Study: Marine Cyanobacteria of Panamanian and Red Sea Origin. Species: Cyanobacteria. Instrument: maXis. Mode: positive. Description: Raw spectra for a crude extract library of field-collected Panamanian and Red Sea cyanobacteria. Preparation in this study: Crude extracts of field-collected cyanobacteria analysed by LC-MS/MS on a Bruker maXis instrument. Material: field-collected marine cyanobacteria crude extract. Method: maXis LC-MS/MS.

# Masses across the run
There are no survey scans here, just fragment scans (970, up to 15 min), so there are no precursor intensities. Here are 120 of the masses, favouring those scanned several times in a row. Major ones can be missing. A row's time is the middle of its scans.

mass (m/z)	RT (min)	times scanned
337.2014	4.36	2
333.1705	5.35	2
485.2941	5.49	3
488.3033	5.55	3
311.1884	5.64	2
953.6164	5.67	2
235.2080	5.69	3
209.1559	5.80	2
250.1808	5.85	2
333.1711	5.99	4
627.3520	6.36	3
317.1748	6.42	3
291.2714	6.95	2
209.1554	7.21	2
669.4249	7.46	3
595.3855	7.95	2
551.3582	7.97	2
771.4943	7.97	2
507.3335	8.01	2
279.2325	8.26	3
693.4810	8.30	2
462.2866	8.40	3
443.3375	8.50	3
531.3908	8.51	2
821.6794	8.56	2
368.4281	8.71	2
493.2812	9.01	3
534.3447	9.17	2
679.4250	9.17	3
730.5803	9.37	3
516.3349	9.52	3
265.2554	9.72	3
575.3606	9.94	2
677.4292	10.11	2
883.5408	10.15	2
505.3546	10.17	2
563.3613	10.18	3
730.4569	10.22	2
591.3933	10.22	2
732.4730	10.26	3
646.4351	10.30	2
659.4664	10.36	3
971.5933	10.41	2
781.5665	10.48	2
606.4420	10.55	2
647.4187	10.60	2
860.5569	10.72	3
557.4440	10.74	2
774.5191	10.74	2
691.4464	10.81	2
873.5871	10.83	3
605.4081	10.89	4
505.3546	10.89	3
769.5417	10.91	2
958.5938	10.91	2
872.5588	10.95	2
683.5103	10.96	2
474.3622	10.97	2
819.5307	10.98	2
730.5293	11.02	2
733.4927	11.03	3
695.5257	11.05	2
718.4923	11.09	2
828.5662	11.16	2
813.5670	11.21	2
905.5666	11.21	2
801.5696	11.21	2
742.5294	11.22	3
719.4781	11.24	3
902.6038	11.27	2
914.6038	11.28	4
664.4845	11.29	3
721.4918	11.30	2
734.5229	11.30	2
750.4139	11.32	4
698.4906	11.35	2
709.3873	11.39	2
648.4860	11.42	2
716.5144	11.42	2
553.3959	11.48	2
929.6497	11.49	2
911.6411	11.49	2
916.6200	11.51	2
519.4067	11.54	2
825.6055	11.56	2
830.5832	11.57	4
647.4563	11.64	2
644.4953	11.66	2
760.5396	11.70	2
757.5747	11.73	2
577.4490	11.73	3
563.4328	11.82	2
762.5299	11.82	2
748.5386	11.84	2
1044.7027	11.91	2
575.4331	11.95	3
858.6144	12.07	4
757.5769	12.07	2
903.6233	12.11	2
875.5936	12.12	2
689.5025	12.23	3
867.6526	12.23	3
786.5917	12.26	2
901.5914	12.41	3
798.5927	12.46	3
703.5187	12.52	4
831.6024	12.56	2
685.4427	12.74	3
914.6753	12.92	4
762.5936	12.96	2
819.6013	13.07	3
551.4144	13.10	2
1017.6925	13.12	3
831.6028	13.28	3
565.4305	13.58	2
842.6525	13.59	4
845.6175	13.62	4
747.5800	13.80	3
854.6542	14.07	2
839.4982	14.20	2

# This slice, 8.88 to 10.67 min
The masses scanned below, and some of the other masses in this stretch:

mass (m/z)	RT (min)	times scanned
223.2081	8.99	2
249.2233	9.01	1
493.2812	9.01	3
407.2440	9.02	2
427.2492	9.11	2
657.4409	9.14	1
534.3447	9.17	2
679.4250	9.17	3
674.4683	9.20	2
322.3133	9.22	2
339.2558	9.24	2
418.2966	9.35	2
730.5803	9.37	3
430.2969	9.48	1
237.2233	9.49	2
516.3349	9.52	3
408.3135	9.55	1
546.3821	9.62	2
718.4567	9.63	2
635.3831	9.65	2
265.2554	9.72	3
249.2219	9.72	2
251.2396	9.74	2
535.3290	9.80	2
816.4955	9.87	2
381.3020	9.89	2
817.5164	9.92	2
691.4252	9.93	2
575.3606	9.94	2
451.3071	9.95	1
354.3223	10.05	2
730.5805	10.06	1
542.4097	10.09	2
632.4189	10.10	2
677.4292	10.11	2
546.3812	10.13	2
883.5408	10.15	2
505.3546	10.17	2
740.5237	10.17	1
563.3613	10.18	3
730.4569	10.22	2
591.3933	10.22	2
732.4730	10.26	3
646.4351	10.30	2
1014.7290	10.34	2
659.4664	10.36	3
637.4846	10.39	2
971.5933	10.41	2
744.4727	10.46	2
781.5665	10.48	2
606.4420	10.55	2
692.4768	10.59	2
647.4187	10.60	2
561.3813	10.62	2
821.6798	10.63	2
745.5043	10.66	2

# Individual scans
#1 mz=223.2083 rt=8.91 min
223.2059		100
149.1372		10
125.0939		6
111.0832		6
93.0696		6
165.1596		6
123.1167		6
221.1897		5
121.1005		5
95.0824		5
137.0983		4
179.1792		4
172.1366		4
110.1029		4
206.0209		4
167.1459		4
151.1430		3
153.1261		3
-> Best ion formula, uncertain: C15H27O+. This scan alone may not settle the call.

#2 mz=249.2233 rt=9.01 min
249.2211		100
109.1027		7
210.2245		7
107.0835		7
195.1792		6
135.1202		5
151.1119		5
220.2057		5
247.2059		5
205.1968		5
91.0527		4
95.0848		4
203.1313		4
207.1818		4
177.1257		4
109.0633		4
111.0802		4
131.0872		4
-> Best ion formula, uncertain: C17H29O+. This scan alone may not settle the call.
Assigned peaks: m/z 91.0527 C7H7+ | m/z 95.0848 C7H11+ | m/z 109.0633 C7H9O+ | m/z 109.1027 C8H13+ | m/z 111.0802 C7H11O+ | m/z 131.0872 C10H11+ | m/z 151.1119 C10H15O+ loss of C7H14 | m/z 177.1257 C12H17O+ loss of C5H12 | m/z 205.1968 C15H25+ loss of C2H4O | m/z 249.2211 C17H29O+ (precursor)

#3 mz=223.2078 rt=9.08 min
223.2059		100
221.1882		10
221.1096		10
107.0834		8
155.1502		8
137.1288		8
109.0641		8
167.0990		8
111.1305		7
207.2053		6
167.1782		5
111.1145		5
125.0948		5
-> Best ion formula, uncertain: C15H27O+. This scan alone may not settle the call.

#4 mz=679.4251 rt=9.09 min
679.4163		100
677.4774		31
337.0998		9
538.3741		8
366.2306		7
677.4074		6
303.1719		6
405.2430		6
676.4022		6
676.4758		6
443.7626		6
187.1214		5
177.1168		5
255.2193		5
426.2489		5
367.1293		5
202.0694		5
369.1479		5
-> Ion C39H60NaO8+, likely [M+Na]+ of C39H60O8; structure open. Another ion of the same compound would help confirm this.

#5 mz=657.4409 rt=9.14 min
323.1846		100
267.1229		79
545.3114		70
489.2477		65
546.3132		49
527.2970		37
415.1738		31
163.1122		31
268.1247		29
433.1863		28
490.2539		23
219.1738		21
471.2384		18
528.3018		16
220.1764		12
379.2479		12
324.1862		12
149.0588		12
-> Appears at about the same time as scan 4, and the two masses fit one molecule, C39H60O8, as [M+Na]+ there and [M+H]+ here. Tentatively CC(C)(C)c1cc(CCC(=O)OCC(CO)(CO)COC(=O)CCc2cc(C(C)(C)C)c(O)c(C(C)(C)C)c2)cc(C(C)(C)C)c1O (C39H60O8, [M+H]+).
Assigned peaks: m/z 149.0588 C9H9O2+ | m/z 163.1122 C11H15O+ | m/z 219.1738 C15H23O+ | m/z 267.1229 C14H19O5+ | m/z 323.1846 C18H27O5+ | m/z 379.2479 C22H35O5+ | m/z 415.1738 C23H27O7+ | m/z 433.1863 C23H29O8+ | m/z 471.2384 C27H35O7+ | m/z 489.2477 C27H37O8+ | m/z 527.2970 C31H43O7+ | m/z 545.3114 C31H45O8+
Chance of each structure for C39H60O8 [M+H]+: CC(C)(C)c1cc(CCC(=O)OCC(CO)(CO)COC(=O)CCc2cc(C(C)(C)C)c(O)c(C(C)(C)C)c2)cc(C(C)(C)C)c1O: 57% | CC(C)(C)c1cc(CCC(=O)OCC(C)(COC(=O)CCc2cc(C(C)(C)C)c(O)c(C(C)(C)C)c2)C(O)O)cc(C(C)(C)C)c1O: 4% | other: 39%

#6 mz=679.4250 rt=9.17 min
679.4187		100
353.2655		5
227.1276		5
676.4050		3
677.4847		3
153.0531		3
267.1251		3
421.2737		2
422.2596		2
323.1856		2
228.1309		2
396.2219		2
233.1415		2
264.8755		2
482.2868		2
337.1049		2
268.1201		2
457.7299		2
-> Appears at about the same time as scan 5, and the two masses fit one molecule, C39H60O8, as [M+H]+ there and [M+Na]+ here. The ion is then C39H60NaO8+.
Assigned peaks: m/z 267.1251 C14H19O5+ | m/z 679.4187 C39H60NaO8+ (precursor)

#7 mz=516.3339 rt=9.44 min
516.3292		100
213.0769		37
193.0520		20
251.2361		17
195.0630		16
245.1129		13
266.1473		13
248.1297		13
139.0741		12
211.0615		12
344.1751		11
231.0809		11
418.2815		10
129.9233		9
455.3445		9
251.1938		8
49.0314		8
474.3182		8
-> Ion C28H47NNaO6+, likely [M+Na]+ of C28H47NO6; structure open. This scan alone may not settle the call.
Assigned peaks: m/z 211.0615 C10H11O5+ | m/z 213.0769 C10H13O5+ | m/z 231.0809 C17H11O+ | m/z 245.1129 C13H18NaO3+ | m/z 248.1297 C14H18NO3+ | m/z 474.3182 C26H45NNaO5+ loss of C2H2O | m/z 516.3292 C28H47NNaO6+ (precursor)

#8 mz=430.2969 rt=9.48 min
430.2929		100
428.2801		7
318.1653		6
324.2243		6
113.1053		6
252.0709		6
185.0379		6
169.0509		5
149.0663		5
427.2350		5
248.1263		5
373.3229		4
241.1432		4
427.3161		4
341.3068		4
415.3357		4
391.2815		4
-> Best ion formula, uncertain: C24H41NNaO4+. Another ion of the same compound would help confirm this.

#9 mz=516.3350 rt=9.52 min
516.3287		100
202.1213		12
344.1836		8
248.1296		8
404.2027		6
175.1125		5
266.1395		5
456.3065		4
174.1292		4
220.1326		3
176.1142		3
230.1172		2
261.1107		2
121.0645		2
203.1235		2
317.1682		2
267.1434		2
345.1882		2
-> Ion C28H47NNaO6+, likely [M+Na]+ of C28H47NO6; structure open.
Assigned peaks: m/z 121.0645 C8H9O+ | m/z 174.1292 C12H16N+ | m/z 175.1125 C12H15O+ | m/z 248.1296 C14H18NO3+ | m/z 344.1836 C18H27NNaO4+ | m/z 404.2027 C20H31NNaO6+ | m/z 456.3065 C26H43NNaO4+ loss of C2H4O2 | m/z 516.3287 C28H47NNaO6+ (precursor)

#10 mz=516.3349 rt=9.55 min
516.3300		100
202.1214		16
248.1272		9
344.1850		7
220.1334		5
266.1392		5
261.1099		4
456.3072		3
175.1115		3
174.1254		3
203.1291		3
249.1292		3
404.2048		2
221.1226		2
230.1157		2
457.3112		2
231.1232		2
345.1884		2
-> Ion C28H47NNaO6+, likely [M+Na]+ of C28H47NO6; structure open. This scan alone may not settle the call.
Assigned peaks: m/z 174.1254 C10H17NNa+ | m/z 203.1291 C10H19O4+ | m/z 231.1232 C11H19O5+ | m/z 344.1850 C18H27NNaO4+ | m/z 404.2048 C20H31NNaO6+ | m/z 456.3072 C26H43NNaO4+ loss of C2H4O2 | m/z 516.3300 C28H47NNaO6+ (precursor)

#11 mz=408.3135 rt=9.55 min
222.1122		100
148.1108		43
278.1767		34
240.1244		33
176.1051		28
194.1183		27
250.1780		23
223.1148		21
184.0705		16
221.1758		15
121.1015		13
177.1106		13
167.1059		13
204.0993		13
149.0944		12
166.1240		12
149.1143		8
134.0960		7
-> Ion C24H42NO4+, likely [M+H]+ of C24H41NO4; structure open.
Assigned peaks: m/z 121.1015 C9H13+ | m/z 134.0960 C9H12N+ | m/z 148.1108 C10H14N+ | m/z 149.0944 C10H13O+ | m/z 166.1240 C10H16NO+ | m/z 167.1059 C10H15O2+ | m/z 194.1183 C11H16NO2+ | m/z 221.1758 C11H25O4+ | m/z 222.1122 C12H16NO3+ | m/z 240.1244 C12H18NO4+ | m/z 250.1780 C15H24NO2+ | m/z 278.1767 C16H24NO3+

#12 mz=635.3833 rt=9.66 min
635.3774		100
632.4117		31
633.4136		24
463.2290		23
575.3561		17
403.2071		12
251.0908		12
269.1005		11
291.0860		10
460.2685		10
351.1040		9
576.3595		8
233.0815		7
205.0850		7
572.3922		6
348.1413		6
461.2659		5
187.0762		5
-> Ion C33H56NaO10+, likely [M+Na]+ of C33H56O10; structure open.
Assigned peaks: m/z 187.0762 C12H11O2+ | m/z 233.0815 C13H13O4+ | m/z 351.1040 C15H20NaO8+ | m/z 403.2071 C21H32NaO6+ | m/z 463.2290 C23H36NaO8+ | m/z 575.3561 C31H52NaO8+ loss of C2H4O2 | m/z 635.3774 C33H56NaO10+ (precursor)

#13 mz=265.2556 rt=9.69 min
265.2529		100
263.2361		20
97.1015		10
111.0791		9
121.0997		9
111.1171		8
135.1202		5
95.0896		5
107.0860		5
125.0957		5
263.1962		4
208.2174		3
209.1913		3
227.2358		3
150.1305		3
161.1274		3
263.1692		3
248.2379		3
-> Best ion formula, uncertain: C18H33O+.

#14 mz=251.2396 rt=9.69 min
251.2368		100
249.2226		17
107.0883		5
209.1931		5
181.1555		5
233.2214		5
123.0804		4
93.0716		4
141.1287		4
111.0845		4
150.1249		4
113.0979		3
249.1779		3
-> Best ion formula, uncertain: C17H31O+. This scan alone may not settle the call.

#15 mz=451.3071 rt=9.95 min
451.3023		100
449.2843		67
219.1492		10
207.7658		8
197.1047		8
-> Best ion formula, uncertain: C24H44NaO6+.

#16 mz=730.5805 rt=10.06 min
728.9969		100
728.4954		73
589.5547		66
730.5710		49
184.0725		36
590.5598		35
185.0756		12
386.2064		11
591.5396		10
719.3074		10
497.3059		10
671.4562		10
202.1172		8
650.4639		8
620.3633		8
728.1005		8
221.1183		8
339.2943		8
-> Best ion formula, uncertain: C41H81NO7P+.

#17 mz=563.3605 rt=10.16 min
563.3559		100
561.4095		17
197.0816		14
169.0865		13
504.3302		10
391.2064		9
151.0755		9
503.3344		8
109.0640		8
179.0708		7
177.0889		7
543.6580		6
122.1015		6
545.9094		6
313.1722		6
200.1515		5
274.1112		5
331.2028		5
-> Best ion formula, uncertain: C30H52NaO8+. This scan alone may not settle the call.
Assigned peaks: m/z 151.0755 C9H11O2+ | m/z 169.0865 C9H13O3+ | m/z 177.0889 C9H14NaO2+ | m/z 179.0708 C10H11O3+ | m/z 197.0816 C10H13O4+ | m/z 391.2064 C20H32NaO6+ | m/z 503.3344 C28H48NaO6+ loss of C2H4O2 | m/z 563.3559 C30H52NaO8+ (precursor)

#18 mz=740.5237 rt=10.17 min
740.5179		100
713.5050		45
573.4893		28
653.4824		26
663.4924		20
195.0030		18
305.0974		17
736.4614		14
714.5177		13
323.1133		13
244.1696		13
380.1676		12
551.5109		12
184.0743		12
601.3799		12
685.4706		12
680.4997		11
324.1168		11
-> Best ion formula, uncertain: C41H75NO8P+.
Assigned peaks: m/z 244.1696 C16H22NO+ | m/z 573.4893 C37H65O4+ | m/z 601.3799 C32H58O8P+ | m/z 663.4924 C36H72O8P+ loss of C5H3N | m/z 680.4997 C39H71NO6P+ loss of C2H4O2 | m/z 713.5050 C40H74O8P+ loss of HCN | m/z 740.5179 C41H75NO8P+ (precursor)

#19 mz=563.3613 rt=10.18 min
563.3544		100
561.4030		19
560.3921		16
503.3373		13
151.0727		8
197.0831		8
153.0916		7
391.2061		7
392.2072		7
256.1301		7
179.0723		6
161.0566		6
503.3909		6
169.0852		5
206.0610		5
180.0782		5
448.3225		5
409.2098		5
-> Best ion formula, uncertain: C30H52NaO8+. This scan alone may not settle the call.
Assigned peaks: m/z 151.0727 C7H12NaO2+ | m/z 153.0916 C9H13O2+ | m/z 161.0566 C8H10NaO2+ | m/z 179.0723 C10H11O3+ | m/z 197.0831 C10H13O4+ | m/z 391.2061 C20H32NaO6+ | m/z 563.3544 C30H52NaO8+ (precursor)

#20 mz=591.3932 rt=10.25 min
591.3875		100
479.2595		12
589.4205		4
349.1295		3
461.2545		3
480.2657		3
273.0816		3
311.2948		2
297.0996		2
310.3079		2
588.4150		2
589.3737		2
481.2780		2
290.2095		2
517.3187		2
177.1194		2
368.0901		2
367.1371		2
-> Best ion formula, uncertain: C34H55O8+.
Assigned peaks: m/z 297.0996 C14H17O7+ | m/z 311.2948 C20H39O2+ | m/z 349.1295 C18H21O7+ | m/z 367.1371 C18H23O8+ | m/z 461.2545 C26H37O7+ | m/z 479.2595 C26H39O8+ | m/z 481.2780 C26H41O8+ | m/z 517.3187 C30H45O7+ loss of C4H10O | m/z 591.3875 C34H55O8+ (precursor)
Chance of each structure for C34H54O8 [M+H]+: 2,3,5-tris(2-ethylhexoxycarbonyl)benzoic acid, CCCCC(CC)COC(=O)c1cc(C(=O)O)c(C(=O)OCC(CC)CCCC)c(C(=O)OCC(CC)CCCC)c1: 5% | 2,3,4-tris(2-ethylhexoxycarbonyl)benzoic acid, CCCCC(CC)COC(=O)c1ccc(C(=O)O)c(C(=O)OCC(CC)CCCC)c1C(=O)OCC(CC)CCCC: 3% | 2,4,5-tris(2-ethylhexoxycarbonyl)benzoic acid, CCCCC(CC)COC(=O)c1cc(C(=O)OCC(CC)CCCC)c(C(=O)OCC(CC)CCCC)cc1C(=O)O: 3% | other: 89%

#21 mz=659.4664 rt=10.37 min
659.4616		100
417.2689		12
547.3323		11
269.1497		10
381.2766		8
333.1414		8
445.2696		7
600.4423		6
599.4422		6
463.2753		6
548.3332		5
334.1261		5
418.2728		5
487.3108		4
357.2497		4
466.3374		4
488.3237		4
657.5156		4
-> Ion C36H64N2NaO7+, likely [M+Na]+ of C36H64N2O7; structure open.
Assigned peaks: m/z 445.2696 C23H38N2NaO5+ | m/z 487.3108 C26H44N2NaO5+ | m/z 547.3323 C28H48N2NaO7+ | m/z 659.4616 C36H64N2NaO7+ (precursor)

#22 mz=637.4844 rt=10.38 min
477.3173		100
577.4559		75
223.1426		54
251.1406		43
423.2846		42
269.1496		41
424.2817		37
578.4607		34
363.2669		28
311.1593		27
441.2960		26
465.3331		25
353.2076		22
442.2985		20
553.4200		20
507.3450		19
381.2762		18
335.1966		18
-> Elutes with scan 21, and together they fit one molecule, C36H64N2O7, as [M+Na]+ there and [M+H]+ here. So this ion is probably C36H65N2O7+.
Assigned peaks: m/z 223.1426 C12H19N2O2+ | m/z 269.1496 C13H21N2O4+ | m/z 311.1593 C15H23N2O5+ | m/z 335.1966 C18H27N2O4+ | m/z 353.2076 C18H29N2O5+ | m/z 363.2669 C21H35N2O3+ | m/z 381.2762 C21H37N2O4+ | m/z 423.2846 C23H39N2O5+ | m/z 441.2960 C23H41N2O6+ | m/z 465.3331 C26H45N2O5+ | m/z 477.3173 C28H45O6+ | m/z 507.3450 C28H47N2O6+ | m/z 577.4559 C34H61N2O5+ loss of C2H4O2

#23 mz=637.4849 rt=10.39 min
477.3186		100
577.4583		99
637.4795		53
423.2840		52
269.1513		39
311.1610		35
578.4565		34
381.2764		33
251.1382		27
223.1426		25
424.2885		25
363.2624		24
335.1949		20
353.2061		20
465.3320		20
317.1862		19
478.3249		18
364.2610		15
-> Comes out with scan 21, and the two masses fit one molecule, C36H64N2O7, as [M+Na]+ there and [M+H]+ here. That would make the ion C36H65N2O7+.
Assigned peaks: m/z 223.1426 C12H19N2O2+ | m/z 251.1382 C13H19N2O3+ | m/z 317.1862 C18H25N2O3+ | m/z 335.1949 C18H27N2O4+ | m/z 353.2061 C18H29N2O5+ | m/z 363.2624 C21H35N2O3+ | m/z 381.2764 C21H37N2O4+ | m/z 423.2840 C23H39N2O5+ | m/z 465.3320 C26H45N2O5+ | m/z 477.3186 C28H45O6+ | m/z 577.4583 C34H61N2O5+ loss of C2H4O2 | m/z 637.4795 C36H65N2O7+ (precursor)

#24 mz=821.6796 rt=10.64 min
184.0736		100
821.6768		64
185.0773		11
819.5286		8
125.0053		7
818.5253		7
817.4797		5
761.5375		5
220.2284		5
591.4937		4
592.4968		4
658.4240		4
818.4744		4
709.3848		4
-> Best ion formula, uncertain: C45H94N2O8P+. This scan alone may not settle the call.

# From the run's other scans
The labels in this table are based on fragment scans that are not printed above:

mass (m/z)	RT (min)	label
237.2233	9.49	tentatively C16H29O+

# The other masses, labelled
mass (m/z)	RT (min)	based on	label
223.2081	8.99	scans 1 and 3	tentatively C15H27O+
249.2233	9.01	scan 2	tentatively C17H29O+
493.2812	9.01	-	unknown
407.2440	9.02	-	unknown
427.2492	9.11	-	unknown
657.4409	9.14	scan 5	tentatively CC(C)(C)c1cc(CCC(=O)OCC(CO)(CO)COC(=O)CCc2cc(C(C)(C)C)c(O)c(C(C)(C)C)c2)cc(C(C)(C)C)c1O, C39H60O8 [M+H]+, usually a lab contaminant
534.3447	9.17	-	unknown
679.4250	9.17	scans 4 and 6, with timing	probably [M+Na]+ of the molecule that gives 657.4409 (C39H60O8), usually a lab contaminant
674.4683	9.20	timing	probably [M+NH4]+ of the molecule that gives 657.4409 (C39H60O8), usually a lab contaminant
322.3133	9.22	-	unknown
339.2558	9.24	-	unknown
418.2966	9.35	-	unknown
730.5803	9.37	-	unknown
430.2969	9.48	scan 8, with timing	probably [M+Na]+ of the molecule that gives 408.3135 (C24H41NO4)
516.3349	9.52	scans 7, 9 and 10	probably C28H47NO6 [M+Na]+
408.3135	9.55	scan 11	probably C24H41NO4 [M+H]+
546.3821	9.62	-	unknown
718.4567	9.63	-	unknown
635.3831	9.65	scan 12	probably C33H56O10 [M+Na]+
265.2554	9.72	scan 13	tentatively C18H33O+
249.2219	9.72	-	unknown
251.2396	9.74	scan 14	tentatively C17H31O+
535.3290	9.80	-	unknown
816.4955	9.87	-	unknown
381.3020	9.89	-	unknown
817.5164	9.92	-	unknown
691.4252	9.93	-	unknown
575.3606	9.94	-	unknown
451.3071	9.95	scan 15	tentatively C24H44NaO6+
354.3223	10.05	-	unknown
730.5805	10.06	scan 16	tentatively C41H81NO7P+
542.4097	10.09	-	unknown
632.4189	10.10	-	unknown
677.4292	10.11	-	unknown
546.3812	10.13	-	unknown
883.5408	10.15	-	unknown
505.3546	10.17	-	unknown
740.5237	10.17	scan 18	tentatively C41H75NO8P+
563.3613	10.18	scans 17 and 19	tentatively C30H52NaO8+
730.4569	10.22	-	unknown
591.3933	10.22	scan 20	tentatively C34H55O8+
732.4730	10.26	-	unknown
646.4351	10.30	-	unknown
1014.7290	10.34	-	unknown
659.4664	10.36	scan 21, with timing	probably [M+Na]+ of the molecule that gives 637.4846 (C36H64N2O7)
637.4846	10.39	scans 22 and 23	probably C36H64N2O7 [M+H]+
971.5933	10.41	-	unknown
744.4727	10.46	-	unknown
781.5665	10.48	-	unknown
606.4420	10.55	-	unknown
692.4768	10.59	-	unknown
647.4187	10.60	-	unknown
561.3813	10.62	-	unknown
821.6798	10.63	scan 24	tentatively C45H94N2O8P+
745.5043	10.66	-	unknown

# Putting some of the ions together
- At 9.14 min, 3 masses probably come from one molecule, tentatively CC(C)(C)c1cc(CCC(=O)OCC(CO)(CO)COC(=O)CCc2cc(C(C)(C)C)c(O)c(C(C)(C)C)c2)cc(C(C)(C)C)c1O (C39H60O8), usually a lab contaminant: 657.4409 [M+H]+, 679.4250 [M+Na]+ and 674.4683 [M+NH4]+.
- At 9.55 min, 2 masses probably come from one molecule, C24H41NO4: 408.3135 [M+H]+ and 430.2969 [M+Na]+.
- At 10.39 min, 2 masses probably come from one molecule, C36H64N2O7: 637.4846 [M+H]+ and 659.4664 [M+Na]+.